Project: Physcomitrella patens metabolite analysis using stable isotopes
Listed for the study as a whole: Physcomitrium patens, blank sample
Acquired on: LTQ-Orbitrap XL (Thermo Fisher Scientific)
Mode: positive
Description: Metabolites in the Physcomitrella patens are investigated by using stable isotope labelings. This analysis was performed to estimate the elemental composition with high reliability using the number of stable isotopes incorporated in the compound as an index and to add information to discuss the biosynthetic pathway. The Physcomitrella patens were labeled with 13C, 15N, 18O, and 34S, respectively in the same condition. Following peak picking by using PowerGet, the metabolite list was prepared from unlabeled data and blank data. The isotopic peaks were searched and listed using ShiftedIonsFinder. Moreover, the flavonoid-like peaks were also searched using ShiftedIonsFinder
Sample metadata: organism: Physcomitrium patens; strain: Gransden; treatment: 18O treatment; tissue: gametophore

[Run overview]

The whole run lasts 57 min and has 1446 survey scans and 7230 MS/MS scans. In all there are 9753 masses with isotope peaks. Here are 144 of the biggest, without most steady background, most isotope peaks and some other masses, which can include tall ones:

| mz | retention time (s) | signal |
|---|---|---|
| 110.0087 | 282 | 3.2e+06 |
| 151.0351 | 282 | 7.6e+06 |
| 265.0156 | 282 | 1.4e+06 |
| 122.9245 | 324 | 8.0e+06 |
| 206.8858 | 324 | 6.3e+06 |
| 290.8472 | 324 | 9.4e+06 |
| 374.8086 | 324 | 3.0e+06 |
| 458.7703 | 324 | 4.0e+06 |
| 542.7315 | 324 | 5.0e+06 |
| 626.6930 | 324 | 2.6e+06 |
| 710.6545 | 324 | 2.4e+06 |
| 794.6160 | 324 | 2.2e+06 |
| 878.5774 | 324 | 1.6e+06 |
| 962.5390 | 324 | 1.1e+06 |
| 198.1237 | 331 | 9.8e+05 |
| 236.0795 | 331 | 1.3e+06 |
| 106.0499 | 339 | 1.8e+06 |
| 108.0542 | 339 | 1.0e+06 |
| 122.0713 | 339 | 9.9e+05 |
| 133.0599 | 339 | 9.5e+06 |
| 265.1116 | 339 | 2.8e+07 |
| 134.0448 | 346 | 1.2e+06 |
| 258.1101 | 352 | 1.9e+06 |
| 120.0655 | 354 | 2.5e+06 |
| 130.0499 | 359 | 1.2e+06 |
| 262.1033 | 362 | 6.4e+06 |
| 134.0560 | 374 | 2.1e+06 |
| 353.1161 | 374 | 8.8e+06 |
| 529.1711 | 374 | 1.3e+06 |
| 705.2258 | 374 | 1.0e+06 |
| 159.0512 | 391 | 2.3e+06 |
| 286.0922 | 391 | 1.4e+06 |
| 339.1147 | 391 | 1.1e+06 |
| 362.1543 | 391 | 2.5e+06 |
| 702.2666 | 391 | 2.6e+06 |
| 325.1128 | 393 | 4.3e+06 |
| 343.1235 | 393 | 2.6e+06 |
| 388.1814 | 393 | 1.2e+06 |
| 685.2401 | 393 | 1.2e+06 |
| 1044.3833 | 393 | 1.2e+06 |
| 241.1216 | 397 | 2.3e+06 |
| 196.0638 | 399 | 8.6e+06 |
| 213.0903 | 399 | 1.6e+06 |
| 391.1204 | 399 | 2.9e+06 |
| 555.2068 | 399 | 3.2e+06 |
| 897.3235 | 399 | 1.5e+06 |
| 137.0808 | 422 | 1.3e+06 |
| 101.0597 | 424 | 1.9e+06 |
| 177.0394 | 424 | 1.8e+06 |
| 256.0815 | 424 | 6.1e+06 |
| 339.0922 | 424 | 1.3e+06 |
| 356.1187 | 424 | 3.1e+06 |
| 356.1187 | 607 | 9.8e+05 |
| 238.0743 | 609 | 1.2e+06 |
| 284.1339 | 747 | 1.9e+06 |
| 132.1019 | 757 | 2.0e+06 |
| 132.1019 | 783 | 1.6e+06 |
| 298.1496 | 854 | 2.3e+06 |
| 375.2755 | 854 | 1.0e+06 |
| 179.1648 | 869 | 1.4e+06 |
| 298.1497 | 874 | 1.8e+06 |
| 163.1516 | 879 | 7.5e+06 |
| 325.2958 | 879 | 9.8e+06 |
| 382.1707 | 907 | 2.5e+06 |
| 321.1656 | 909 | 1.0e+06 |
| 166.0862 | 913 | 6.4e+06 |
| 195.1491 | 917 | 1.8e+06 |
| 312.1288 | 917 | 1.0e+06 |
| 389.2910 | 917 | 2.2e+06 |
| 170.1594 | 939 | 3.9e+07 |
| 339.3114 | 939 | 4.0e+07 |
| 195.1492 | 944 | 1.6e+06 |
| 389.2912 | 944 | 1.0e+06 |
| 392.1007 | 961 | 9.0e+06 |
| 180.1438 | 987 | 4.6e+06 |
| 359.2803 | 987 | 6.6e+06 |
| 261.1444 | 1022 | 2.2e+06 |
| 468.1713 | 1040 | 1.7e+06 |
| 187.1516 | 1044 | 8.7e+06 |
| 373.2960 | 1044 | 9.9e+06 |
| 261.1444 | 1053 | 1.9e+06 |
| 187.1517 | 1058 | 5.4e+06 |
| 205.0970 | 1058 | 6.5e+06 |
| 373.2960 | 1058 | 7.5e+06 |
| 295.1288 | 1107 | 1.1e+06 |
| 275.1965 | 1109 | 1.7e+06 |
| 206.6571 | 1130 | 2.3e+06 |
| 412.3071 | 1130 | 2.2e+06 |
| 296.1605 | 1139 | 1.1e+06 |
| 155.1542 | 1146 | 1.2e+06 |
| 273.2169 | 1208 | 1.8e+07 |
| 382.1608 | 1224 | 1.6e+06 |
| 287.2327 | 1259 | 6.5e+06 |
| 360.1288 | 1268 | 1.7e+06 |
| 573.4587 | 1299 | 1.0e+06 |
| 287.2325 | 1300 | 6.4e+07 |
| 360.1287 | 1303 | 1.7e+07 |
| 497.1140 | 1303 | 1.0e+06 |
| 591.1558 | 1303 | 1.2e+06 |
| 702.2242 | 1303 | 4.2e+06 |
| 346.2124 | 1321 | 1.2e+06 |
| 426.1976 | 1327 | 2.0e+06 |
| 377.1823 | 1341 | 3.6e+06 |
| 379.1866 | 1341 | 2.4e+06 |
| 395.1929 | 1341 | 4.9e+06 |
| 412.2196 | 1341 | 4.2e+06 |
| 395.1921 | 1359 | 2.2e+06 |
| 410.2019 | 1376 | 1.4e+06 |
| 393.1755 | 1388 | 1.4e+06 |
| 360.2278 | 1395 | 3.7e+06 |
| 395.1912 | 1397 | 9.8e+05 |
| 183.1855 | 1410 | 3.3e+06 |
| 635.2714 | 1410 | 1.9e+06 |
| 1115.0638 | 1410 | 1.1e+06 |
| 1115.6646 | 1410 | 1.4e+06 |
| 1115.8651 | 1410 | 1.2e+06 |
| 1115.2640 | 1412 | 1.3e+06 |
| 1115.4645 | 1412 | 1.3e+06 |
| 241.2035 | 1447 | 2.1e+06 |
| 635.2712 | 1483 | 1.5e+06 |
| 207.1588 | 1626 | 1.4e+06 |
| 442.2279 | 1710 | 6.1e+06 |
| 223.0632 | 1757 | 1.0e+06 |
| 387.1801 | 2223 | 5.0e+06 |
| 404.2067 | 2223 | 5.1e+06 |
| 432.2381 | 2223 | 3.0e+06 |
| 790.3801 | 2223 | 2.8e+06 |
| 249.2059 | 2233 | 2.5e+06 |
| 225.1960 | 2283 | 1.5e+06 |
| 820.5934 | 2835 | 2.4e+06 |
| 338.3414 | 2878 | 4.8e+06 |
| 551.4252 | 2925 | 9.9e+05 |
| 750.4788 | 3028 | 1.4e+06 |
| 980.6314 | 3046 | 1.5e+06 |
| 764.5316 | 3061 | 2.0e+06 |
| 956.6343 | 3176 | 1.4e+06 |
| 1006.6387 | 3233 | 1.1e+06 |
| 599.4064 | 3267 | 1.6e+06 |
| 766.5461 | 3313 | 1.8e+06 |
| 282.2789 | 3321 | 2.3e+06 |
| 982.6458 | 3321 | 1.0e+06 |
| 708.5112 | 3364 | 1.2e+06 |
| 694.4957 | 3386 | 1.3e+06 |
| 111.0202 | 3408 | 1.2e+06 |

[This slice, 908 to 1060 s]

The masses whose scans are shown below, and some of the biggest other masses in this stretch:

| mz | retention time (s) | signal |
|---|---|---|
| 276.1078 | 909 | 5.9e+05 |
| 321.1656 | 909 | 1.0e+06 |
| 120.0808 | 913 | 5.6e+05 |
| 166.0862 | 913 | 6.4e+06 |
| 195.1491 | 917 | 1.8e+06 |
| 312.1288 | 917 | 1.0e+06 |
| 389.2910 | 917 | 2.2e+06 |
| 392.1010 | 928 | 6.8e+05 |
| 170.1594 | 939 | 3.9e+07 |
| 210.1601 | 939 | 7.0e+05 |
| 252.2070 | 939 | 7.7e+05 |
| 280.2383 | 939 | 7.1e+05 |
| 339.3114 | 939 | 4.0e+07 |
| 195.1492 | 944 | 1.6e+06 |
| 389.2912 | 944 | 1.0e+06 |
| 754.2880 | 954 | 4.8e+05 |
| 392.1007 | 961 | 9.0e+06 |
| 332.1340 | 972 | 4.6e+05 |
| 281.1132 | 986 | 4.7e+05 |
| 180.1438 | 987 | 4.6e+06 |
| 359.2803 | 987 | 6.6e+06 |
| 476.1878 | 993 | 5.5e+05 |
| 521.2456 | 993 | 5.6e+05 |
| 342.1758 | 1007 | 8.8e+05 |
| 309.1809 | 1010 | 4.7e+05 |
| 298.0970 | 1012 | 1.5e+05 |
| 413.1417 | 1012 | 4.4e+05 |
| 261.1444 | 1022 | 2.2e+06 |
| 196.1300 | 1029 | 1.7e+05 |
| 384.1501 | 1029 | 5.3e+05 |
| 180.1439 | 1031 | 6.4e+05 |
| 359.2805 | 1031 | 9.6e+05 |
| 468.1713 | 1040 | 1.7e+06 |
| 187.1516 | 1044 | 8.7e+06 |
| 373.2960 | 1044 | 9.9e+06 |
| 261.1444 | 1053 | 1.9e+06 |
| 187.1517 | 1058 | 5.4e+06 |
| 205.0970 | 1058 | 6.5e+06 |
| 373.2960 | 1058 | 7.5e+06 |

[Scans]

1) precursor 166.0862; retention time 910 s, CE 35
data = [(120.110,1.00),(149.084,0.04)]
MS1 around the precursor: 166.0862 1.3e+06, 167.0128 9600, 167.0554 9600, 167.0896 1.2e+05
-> Tentative composition C9H12NO2+. A better scan would help confirm this. Much of the strong signal is not assigned to this ion.

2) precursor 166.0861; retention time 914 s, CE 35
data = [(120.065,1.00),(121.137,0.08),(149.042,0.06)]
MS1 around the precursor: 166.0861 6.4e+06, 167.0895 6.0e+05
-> Ion formula C9H12NO2+; adduct and structure open. A better scan would help confirm this. Much of the strong signal is not assigned to this ion.

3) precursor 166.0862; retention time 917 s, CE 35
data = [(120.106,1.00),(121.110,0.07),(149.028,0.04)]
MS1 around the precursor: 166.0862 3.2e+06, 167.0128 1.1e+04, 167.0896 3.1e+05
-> Ion formula C9H12NO2+; adduct and structure open. A better scan would help confirm this. Much of the strong signal is not assigned to this ion.

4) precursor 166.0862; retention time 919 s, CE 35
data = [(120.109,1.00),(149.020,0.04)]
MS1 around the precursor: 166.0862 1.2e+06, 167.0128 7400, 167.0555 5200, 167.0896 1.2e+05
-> Tentative composition C9H12NO2+. A better scan would help confirm this. Much of the strong signal is not assigned to this ion.

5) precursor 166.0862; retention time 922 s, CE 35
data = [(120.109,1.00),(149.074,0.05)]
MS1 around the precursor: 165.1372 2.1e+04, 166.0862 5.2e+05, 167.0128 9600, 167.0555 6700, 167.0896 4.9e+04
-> Ion formula C9H12NO2+; adduct and structure open. A better scan would help confirm this. Much of the strong signal is not assigned to this ion.

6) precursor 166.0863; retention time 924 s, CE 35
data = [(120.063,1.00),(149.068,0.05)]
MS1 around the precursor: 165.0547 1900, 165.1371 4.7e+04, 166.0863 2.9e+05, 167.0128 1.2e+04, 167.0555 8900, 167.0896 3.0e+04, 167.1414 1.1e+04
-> Ion formula C9H12NO2+; adduct and structure open. A better scan would help confirm this. Much of the strong signal is not assigned to this ion.

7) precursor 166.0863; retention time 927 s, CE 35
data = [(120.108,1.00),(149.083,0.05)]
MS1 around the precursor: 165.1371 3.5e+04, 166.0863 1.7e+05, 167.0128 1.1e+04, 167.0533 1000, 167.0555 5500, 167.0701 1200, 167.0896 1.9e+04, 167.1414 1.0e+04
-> Ion formula C9H12NO2+; adduct and structure open. A better scan would help confirm this. Much of the strong signal is not assigned to this ion.

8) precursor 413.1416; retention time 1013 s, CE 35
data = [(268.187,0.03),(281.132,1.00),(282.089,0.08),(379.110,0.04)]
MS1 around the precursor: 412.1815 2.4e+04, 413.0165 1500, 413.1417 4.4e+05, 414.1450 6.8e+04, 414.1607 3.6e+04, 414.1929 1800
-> Reads as siloxane background ion. A better scan would help confirm this. Estimated probability 0.93.

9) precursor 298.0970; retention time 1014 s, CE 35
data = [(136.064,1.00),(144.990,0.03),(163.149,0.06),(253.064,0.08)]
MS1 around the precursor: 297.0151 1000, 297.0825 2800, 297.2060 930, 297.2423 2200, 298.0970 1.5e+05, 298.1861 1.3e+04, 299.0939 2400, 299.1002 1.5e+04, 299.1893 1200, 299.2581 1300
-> [M+H]+ of C11H15N5O3S; a weak lead is 5'-methylthioadenosine, CSCC1OC(n2cnc3c(N)ncnc32)C(O)C1O or something close to it. Estimated probability 0.52.
Chance of each structure for C11H15N5O3S [M+H]+:
  5'-methylthioadenosine, CSCC1OC(n2cnc3c(N)ncnc32)C(O)C1O 49%
  other 51%

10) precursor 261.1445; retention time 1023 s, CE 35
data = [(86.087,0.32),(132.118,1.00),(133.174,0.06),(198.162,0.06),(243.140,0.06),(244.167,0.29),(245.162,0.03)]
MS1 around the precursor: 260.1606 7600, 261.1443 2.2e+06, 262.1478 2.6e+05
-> Ion formula C11H21N2O5+; adduct and structure open. A better scan would help confirm this. Much of the strong signal is not assigned to this ion.

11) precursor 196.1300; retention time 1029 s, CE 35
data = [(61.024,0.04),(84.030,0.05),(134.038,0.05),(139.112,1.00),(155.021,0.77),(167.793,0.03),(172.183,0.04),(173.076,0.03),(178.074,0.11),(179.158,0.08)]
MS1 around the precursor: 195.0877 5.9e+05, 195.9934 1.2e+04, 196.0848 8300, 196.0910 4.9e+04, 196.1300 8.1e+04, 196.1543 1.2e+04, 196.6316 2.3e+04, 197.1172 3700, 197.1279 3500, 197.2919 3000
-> Reads as multiply charged ion. Another ion of the same compound would help confirm this. Estimated probability 0.90. The spectrum may be mixed.

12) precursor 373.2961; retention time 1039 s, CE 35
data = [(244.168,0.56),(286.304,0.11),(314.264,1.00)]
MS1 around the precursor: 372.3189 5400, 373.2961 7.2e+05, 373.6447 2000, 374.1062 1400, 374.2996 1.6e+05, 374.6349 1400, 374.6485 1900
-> Tentative composition C22H37N4O+. A better scan would help confirm this. Much of the strong signal is not assigned to this ion.

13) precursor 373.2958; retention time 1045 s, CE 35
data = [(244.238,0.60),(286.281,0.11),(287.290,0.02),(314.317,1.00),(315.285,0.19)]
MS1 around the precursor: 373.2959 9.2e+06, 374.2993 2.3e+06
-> Tentative composition C22H37N4O+. A better scan would help confirm this. Much of the strong signal is not assigned to this ion.

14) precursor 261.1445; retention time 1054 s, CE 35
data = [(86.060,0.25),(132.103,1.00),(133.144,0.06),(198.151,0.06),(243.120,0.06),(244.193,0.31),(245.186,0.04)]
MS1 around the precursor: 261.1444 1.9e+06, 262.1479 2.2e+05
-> Likely formula C11H20N2O5 ([M+H]+, ion C11H21N2O5+). A better scan would help confirm this. Estimated probability 0.89.
Chance of each structure for C11H20N2O5 [M+H]+:
  gamma-Glutamylleucine, CC(C)CC(NC(=O)CCC(N)C(=O)O)C(=O)O 10%
  other 90%
Peak assignments:
  132.103 C6H14NO2+
  86.060 C4H8NO+

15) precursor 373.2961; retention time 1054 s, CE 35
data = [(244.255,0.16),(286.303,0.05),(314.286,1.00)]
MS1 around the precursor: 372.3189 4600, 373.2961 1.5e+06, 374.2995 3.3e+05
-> Tentative composition C22H37N4O+. A better scan would help confirm this.

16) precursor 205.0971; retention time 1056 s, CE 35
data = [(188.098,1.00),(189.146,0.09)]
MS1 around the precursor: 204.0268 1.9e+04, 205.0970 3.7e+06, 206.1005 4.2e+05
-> Ion formula C11H13N2O2+; adduct and structure open. A better scan would help confirm this. Much of the strong signal is not assigned to this ion.

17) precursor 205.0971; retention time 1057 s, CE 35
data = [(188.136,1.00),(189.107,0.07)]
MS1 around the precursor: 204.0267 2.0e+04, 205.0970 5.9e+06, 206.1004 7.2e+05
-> Ion formula C11H13N2O2+; adduct and structure open. A better scan would help confirm this. Much of the strong signal is not assigned to this ion.

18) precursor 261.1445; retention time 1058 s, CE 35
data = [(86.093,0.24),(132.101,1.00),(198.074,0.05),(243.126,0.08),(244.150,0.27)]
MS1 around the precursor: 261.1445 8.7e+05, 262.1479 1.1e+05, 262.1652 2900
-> Tentative composition C11H21N2O5+. Estimated probability 0.65.
Chance of each structure for C11H20N2O5 [M+H]+:
  2-[[(4S)-4-amino-4-carboxybutanoyl]amino]hexanoic acid, CCCCC(NC(=O)CCC(N)C(=O)O)C(=O)O 16%
  gamma-Glu-Ile, CCC(C)C(NC(=O)CCC(N)C(=O)O)C(=O)O 6%
  gamma-Glutamylleucine, CC(C)CC(NC(=O)CCC(N)C(=O)O)C(=O)O 6%
  other 72%
Peak assignments:
  132.101 C6H14NO2+

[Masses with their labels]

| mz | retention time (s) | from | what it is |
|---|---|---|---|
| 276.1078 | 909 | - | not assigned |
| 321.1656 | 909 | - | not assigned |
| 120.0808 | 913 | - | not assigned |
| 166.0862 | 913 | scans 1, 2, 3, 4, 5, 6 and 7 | tentatively C9H12NO2+ (the spectrum may be mixed) |
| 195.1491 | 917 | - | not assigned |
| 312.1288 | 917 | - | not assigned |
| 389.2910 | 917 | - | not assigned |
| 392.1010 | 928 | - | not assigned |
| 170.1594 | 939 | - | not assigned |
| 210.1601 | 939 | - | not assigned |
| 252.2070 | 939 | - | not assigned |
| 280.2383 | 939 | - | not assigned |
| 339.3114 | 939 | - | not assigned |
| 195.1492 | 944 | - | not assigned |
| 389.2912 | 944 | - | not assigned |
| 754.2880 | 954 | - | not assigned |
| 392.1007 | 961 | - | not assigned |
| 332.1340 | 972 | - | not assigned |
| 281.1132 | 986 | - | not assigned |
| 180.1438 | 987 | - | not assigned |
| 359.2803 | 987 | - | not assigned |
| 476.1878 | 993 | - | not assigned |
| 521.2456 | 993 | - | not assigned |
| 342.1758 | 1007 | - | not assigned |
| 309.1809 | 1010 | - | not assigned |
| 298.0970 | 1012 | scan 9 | tentatively 5'-methylthioadenosine or an isomer, C11H15N5O3S [M+H]+ |
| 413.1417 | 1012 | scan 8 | probably a siloxane background ion |
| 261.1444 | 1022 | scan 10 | probably C11H21N2O5+ (the spectrum may be mixed) |
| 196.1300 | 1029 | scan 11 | probably a multiply charged ion |
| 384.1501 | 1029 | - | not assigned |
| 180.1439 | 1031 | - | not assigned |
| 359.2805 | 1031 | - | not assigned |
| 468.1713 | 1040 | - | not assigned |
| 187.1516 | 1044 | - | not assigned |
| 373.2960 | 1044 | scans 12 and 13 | tentatively C22H37N4O+ (the spectrum may be mixed) |
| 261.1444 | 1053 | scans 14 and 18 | probably C11H20N2O5 [M+H]+ |
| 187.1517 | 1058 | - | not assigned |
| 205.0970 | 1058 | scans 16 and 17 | probably C11H13N2O2+ (the spectrum may be mixed) |
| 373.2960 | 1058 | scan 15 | tentatively C22H37N4O+ |